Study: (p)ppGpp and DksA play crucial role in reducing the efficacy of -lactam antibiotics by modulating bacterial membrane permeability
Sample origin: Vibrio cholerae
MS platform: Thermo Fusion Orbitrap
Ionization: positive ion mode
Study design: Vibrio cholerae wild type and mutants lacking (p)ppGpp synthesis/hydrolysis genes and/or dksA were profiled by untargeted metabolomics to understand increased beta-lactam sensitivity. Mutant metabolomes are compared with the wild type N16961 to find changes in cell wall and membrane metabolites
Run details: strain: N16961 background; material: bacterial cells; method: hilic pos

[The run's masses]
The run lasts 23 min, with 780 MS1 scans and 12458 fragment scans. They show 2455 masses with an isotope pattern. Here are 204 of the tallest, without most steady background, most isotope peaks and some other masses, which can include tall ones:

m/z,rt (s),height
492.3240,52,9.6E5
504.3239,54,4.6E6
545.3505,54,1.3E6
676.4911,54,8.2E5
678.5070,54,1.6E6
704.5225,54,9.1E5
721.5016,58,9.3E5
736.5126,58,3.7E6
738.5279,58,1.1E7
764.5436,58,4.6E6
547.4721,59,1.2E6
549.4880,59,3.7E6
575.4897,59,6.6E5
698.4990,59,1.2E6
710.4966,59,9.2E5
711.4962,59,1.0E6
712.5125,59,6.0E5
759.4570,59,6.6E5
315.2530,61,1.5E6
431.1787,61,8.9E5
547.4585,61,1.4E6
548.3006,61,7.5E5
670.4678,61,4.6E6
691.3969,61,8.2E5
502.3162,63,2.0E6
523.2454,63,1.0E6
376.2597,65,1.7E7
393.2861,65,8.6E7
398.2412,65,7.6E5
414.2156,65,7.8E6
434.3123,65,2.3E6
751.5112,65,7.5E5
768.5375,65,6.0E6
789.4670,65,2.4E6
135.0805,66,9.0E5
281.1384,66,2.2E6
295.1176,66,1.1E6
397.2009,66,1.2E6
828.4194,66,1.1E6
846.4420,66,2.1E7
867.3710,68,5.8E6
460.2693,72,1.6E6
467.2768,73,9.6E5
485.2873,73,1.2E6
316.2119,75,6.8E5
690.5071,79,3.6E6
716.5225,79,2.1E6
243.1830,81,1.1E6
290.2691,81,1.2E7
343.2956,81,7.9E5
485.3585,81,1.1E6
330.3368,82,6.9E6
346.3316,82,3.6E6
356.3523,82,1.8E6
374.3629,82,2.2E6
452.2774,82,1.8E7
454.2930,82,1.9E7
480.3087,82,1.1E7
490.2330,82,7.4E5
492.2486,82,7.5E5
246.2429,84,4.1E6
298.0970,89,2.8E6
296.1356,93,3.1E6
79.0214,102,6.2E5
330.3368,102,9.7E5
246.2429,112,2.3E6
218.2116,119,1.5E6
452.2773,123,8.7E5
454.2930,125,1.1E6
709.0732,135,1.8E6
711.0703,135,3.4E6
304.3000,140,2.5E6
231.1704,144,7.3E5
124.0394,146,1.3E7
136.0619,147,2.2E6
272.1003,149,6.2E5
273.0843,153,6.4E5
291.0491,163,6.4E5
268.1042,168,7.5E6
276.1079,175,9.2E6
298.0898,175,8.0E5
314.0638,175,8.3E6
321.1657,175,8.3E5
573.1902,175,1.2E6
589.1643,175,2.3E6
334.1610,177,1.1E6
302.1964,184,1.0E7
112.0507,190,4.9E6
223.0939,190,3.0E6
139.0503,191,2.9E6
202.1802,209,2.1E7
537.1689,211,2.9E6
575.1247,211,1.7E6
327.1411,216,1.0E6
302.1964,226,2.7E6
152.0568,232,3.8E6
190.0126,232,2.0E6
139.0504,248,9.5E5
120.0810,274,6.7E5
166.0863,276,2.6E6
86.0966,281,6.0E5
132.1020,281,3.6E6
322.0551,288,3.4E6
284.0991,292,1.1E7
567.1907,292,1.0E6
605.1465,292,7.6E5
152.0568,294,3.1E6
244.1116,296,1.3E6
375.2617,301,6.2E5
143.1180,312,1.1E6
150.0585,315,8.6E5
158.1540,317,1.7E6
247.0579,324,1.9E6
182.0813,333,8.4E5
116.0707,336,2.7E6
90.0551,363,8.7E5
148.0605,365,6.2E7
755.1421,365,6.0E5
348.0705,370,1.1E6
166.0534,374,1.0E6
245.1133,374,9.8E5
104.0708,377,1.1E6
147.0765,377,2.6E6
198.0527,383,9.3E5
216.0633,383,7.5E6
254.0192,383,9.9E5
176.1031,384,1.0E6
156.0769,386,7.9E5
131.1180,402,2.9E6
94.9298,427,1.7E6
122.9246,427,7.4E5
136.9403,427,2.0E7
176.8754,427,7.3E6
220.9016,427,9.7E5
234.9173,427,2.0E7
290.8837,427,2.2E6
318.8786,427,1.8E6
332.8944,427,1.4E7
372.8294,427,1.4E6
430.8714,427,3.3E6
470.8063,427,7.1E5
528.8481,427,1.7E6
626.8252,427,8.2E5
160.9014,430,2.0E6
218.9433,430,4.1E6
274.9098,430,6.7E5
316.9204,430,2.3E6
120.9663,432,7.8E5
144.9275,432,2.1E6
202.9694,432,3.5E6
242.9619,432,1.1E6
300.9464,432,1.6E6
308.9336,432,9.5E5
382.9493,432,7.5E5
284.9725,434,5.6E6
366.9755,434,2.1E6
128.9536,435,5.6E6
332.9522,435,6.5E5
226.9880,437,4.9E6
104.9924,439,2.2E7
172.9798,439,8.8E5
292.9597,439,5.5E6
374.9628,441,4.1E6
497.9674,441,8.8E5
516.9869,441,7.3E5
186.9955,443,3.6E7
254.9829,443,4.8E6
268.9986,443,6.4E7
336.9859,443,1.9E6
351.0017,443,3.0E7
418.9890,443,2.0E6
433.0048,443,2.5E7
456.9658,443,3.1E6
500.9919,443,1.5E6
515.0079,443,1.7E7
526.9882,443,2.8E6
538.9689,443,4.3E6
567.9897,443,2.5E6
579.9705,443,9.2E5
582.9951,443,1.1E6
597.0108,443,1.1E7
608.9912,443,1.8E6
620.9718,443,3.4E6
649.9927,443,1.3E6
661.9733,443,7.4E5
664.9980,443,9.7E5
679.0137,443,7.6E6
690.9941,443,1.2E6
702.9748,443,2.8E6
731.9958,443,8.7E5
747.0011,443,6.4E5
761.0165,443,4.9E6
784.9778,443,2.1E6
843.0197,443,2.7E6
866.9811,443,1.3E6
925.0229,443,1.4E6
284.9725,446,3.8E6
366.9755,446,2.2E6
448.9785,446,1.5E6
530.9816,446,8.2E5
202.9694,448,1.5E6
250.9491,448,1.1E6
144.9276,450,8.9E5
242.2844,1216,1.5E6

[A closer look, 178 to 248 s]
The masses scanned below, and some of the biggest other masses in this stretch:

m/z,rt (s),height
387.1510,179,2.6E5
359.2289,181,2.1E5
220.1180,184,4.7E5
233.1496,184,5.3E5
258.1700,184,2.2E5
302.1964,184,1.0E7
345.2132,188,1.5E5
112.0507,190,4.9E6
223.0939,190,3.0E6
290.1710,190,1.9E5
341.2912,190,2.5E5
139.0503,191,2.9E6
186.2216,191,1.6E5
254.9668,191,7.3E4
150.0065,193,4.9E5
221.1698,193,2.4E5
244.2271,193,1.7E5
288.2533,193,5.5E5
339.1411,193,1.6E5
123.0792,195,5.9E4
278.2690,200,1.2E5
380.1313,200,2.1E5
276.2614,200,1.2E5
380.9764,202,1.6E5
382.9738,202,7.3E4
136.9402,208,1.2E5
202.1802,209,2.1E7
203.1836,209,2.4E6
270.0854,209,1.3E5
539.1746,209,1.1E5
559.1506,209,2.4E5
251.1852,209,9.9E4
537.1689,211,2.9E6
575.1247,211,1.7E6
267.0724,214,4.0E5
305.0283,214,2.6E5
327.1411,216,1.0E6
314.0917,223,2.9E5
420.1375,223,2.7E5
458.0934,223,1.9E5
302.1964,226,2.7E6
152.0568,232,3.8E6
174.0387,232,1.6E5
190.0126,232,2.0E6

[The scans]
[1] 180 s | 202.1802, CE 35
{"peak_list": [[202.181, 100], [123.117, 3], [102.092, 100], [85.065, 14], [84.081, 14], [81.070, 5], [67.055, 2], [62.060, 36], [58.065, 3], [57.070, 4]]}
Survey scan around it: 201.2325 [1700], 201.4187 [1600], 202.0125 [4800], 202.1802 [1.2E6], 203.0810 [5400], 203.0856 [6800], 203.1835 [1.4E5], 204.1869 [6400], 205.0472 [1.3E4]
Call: Level 2: 4-Hydroxy-1-(2-hydroxyethyl)-2,2,6,6-tetramethylpiperidine | C11H23NO2 | [M+H]+ | CC1(C)CC(O)CC(C)(C)N1CCO.
Assigned peaks: 57.070 = C4H9+ | 58.065 = C3H8N+ | 62.060 = C2H8NO+ | 67.055 = C5H7+ | 81.070 = C6H9+ | 84.081 = C5H10N+ tetrahydropyridinium (piperidine type) | 85.065 = C5H9O+ | 102.092 = C5H12NO+ | 123.117 = C9H15+ | 202.181 = C11H24NO2+ (precursor)

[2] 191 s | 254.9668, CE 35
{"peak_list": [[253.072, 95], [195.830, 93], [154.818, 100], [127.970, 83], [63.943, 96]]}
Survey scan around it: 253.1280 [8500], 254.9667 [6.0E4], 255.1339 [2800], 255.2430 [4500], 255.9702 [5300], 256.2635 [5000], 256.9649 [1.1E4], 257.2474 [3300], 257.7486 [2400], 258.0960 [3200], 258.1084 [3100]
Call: Reads as inorganic or metal-containing ion.

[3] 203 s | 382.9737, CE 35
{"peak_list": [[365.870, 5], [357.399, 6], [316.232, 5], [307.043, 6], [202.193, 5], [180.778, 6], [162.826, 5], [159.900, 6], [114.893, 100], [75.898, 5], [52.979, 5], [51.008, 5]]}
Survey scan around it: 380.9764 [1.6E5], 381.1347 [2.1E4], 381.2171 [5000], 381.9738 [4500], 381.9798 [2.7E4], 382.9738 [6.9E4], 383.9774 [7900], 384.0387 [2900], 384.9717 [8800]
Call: Reads as inorganic or metal-containing ion.

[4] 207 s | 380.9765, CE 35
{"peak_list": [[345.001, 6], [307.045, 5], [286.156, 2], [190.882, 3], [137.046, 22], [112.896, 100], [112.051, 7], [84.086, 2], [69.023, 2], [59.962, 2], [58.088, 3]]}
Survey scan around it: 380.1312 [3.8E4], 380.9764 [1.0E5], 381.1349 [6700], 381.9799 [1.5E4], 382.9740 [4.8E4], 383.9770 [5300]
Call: No confident match or formula.

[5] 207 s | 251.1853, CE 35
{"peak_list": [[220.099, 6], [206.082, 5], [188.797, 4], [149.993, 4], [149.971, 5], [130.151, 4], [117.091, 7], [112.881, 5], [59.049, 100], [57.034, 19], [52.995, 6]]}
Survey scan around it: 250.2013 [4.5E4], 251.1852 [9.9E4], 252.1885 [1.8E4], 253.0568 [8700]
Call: [M+H]+ of C12H26O5; a weak lead is Tetrapropylene glycol, CC(O)COC(C)COC(C)COC(C)CO or something close to it.
Assigned peaks: 57.034 = C3H5O+ | 59.049 = C3H7O+ | 117.091 = C6H13O2+
Candidates for C12H26O5 [M+H]+, with the chance of each: Tetrapropylene glycol, CC(O)COC(C)COC(C)COC(C)CO, p=0.37 | CC(O)COCC(C)OC(C)COCC(C)O, p=0.07 | 1-[2-[2-(2-hydroxypropoxy)propoxy]propoxy]propan-2-ol, CC(O)COCC(C)OCC(C)OCC(C)O, p=0.06 | 3-[3-[3-(3-hydroxypropoxy)propoxy]propoxy]propan-1-ol, OCCCOCCCOCCCOCCCO, p=0.04 | not listed, p=0.46

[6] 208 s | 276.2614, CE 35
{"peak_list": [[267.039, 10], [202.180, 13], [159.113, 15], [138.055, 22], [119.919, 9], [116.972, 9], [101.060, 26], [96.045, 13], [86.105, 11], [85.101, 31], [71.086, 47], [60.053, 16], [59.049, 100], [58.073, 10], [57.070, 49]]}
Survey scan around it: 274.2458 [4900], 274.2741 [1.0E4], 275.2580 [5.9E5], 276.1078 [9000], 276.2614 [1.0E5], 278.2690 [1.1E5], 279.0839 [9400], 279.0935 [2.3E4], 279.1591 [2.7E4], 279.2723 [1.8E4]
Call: C16H35O3+; most likely C16H34O3 as [M+H]+. No structure assigned. What was isolated is the M+1 isotope of that ion.

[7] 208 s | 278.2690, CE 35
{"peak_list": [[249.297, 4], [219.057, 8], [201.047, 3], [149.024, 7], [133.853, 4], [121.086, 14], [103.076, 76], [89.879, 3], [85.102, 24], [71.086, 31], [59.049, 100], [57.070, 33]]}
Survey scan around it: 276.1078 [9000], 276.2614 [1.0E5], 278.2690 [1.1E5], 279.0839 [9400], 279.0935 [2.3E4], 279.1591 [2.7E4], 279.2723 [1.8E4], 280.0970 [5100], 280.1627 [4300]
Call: [M+NH4]+ of C15H32O3; a weak lead is 1-[2-(2-methoxyethoxy)ethoxy]decane, CCCCCCCCCCOCCOCCOC or something close to it.
Assigned peaks: 57.070 = C4H9+ | 59.049 = C3H7O+ | 71.086 = C5H11+ | 85.102 = C6H13+ | 103.076 = C5H11O2+ | 121.086 = C5H13O3+

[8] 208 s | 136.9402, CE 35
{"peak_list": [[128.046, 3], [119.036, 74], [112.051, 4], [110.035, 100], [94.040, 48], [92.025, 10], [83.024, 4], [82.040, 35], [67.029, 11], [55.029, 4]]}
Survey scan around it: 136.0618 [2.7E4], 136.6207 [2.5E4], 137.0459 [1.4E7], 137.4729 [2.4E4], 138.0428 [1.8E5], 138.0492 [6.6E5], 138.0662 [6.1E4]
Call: Unassigned. The spectrum may be mixed.

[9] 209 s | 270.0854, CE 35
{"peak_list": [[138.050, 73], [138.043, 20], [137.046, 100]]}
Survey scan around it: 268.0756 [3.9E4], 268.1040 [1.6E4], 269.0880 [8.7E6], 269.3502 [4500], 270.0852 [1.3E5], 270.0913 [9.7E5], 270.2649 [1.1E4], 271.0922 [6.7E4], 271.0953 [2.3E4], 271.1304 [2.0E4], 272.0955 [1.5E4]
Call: Unknown. The spectrum may be mixed.

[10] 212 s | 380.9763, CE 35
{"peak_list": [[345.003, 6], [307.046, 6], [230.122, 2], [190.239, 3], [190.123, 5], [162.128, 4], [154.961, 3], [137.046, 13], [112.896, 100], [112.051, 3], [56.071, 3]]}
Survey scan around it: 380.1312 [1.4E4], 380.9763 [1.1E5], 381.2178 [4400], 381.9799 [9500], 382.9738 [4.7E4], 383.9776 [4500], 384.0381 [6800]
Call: Reads as inorganic or metal-containing ion. This scan alone may not settle the call.

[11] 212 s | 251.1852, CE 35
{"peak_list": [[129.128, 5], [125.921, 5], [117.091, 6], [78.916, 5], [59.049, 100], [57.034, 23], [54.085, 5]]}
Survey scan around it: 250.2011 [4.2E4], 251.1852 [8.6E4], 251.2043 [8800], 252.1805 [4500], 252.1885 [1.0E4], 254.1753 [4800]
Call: [M+H]+ of C12H26O5; a weak lead is Tetrapropylene glycol, CC(O)COC(C)COC(C)COC(C)CO or something close to it.
Assigned peaks: 57.034 = C3H5O+ | 59.049 = C3H7O+ | 117.091 = C6H13O2+ | 129.128 = C8H17O+
Candidates for C12H26O5 [M+H]+, with the chance of each: Tetrapropylene glycol, CC(O)COC(C)COC(C)COC(C)CO, p=0.38 | CC(O)COCC(C)OC(C)COCC(C)O, p=0.07 | 1-[2-[2-(2-hydroxypropoxy)propoxy]propoxy]propan-2-ol, CC(O)COCC(C)OCC(C)OCC(C)O, p=0.06 | 3-[3-[3-(3-hydroxypropoxy)propoxy]propoxy]propan-1-ol, OCCCOCCCOCCCOCCCO, p=0.04 | not listed, p=0.45

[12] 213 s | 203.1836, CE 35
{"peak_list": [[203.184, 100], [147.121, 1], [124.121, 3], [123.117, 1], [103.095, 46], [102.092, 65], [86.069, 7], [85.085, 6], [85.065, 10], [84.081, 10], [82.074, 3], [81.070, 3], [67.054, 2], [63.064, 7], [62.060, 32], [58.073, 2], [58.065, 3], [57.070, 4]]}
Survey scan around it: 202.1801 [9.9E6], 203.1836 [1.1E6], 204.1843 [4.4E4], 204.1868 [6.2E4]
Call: The ion is C11H24NO2+. What was isolated is the M+1 isotope of that ion.

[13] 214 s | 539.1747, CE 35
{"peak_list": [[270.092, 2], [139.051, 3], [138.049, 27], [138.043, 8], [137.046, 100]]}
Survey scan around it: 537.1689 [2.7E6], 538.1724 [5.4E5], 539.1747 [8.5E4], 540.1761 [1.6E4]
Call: Tentative composition C20H25N8O10+. What was isolated is the M+2 isotope of that ion.

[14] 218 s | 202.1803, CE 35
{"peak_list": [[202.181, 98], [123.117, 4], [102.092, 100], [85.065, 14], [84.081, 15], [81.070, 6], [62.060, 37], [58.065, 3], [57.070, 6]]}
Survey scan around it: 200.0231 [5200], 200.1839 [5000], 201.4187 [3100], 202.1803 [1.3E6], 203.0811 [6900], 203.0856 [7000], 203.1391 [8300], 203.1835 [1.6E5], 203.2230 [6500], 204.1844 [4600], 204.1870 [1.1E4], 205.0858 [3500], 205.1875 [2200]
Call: Putatively 4-Hydroxy-1-(2-hydroxyethyl)-2,2,6,6-tetramethylpiperidine (C11H23NO2, [M+H]+): CC1(C)CC(O)CC(C)(C)N1CCO.
Assigned peaks: 57.070 = C4H9+ | 58.065 = C3H8N+ | 62.060 = C2H8NO+ | 81.070 = C6H9+ | 84.081 = C5H10N+ tetrahydropyridinium (piperidine type) | 85.065 = C5H9O+ | 102.092 = C5H12NO+ | 123.117 = C9H15+ | 202.181 = C11H24NO2+ (precursor)

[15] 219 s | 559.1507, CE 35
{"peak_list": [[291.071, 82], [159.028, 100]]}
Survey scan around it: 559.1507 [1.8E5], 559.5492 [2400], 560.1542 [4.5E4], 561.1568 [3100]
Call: The ion is C20H24N8NaO10+. Another ion of the same compound would help confirm this.
Assigned peaks: 159.028 = C5H4N4NaO+

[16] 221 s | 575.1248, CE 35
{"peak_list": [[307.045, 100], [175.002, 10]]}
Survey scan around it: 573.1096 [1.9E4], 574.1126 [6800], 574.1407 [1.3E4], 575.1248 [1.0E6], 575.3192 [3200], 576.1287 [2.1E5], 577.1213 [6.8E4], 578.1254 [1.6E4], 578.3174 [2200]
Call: Comes out with scan 15, and together they fit one molecule, C20H24N8O10, as [M+Na]+ there and [M+K]+ here. So this ion is probably C20H24KN8O10+.
Assigned peaks: 175.002 = C5H4KN4O+ | 307.045 = C10H12KN4O5+

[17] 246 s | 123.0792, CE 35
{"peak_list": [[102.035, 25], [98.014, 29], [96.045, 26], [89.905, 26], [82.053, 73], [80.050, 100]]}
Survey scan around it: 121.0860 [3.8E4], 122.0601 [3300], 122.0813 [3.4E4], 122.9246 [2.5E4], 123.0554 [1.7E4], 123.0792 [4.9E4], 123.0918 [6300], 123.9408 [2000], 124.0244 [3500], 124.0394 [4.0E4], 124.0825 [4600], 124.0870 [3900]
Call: Not annotated.

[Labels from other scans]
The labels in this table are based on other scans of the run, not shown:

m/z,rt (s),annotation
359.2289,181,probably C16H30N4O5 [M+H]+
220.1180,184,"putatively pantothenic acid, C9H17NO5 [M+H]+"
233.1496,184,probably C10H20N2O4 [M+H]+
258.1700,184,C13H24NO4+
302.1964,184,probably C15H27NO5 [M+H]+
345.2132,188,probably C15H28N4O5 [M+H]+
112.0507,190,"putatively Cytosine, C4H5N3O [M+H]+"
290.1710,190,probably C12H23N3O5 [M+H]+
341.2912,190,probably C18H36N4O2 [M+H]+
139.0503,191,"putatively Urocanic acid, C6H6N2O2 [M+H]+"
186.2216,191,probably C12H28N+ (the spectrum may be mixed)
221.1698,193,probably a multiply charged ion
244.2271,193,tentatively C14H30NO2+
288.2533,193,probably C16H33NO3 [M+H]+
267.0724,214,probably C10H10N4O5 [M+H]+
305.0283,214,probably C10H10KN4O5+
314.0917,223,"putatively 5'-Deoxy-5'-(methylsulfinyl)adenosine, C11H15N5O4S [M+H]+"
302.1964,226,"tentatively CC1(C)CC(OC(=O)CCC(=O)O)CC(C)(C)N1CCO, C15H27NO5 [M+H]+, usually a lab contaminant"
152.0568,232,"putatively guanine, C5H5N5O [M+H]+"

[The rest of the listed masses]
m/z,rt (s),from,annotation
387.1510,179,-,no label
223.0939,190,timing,probably [2M+H]+ of the molecule that gives 112.0507 (putatively Cytosine)
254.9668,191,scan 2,probably an inorganic or metal-containing ion
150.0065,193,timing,probably [M+K]+ of the molecule that gives 112.0507 (putatively Cytosine)
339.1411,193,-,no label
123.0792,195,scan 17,no label
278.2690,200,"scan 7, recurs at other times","tentatively 1-[2-(2-methoxyethoxy)ethoxy]decane or an isomer, C15H32O3 [M+NH4]+, usually a lab contaminant (perhaps background, or a peak's tail)"
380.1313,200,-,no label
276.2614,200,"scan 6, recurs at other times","perhaps an isotope peak of C16H35O3+ (perhaps background, or a peak's tail)"
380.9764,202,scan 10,probably an inorganic or metal-containing ion
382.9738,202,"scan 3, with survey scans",probably an isotope peak of 380.9764
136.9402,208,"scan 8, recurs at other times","no label (perhaps background, or a peak's tail)"
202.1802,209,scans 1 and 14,"putatively 4-Hydroxy-1-(2-hydroxyethyl)-2,2,6,6-tetramethylpiperidine, C11H23NO2 [M+H]+, usually a lab contaminant"
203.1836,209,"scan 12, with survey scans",probably an isotope peak of 202.1802
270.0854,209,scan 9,no label
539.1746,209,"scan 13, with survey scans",probably an isotope peak of 537.1689
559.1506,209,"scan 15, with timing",probably [M+Na]+ of the molecule that gives 575.1247 (C20H24N8O10)
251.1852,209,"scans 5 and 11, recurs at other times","tentatively Tetrapropylene glycol or an isomer, C12H26O5 [M+H]+, usually a lab contaminant (perhaps background, or a peak's tail)"
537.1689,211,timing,probably [M+H]+ of the molecule that gives 575.1247 (C20H24N8O10)
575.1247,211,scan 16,"probably C20H24KN8O10+, which with 537.1689 and 559.1506 fits [M+K]+ of C20H24N8O10"
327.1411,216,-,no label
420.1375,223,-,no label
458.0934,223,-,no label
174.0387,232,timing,probably [M+Na]+ of the molecule that gives 152.0568 (putatively guanine)
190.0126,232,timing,probably [M+K]+ of the molecule that gives 152.0568 (putatively guanine)

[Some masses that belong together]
- At 190 s, 3 masses probably come from one molecule, putatively Cytosine (C4H5N3O): 112.0507 [M+H]+, 150.0065 [M+K]+ and 223.0939 [2M+H]+.
- At 211 s, 3 masses probably come from one molecule, C20H24N8O10: 575.1247 [M+K]+, 537.1689 [M+H]+ and 559.1506 [M+Na]+.
- At 232 s, 3 masses probably come from one molecule, putatively guanine (C5H5N5O): 152.0568 [M+H]+, 174.0387 [M+Na]+ and 190.0126 [M+K]+.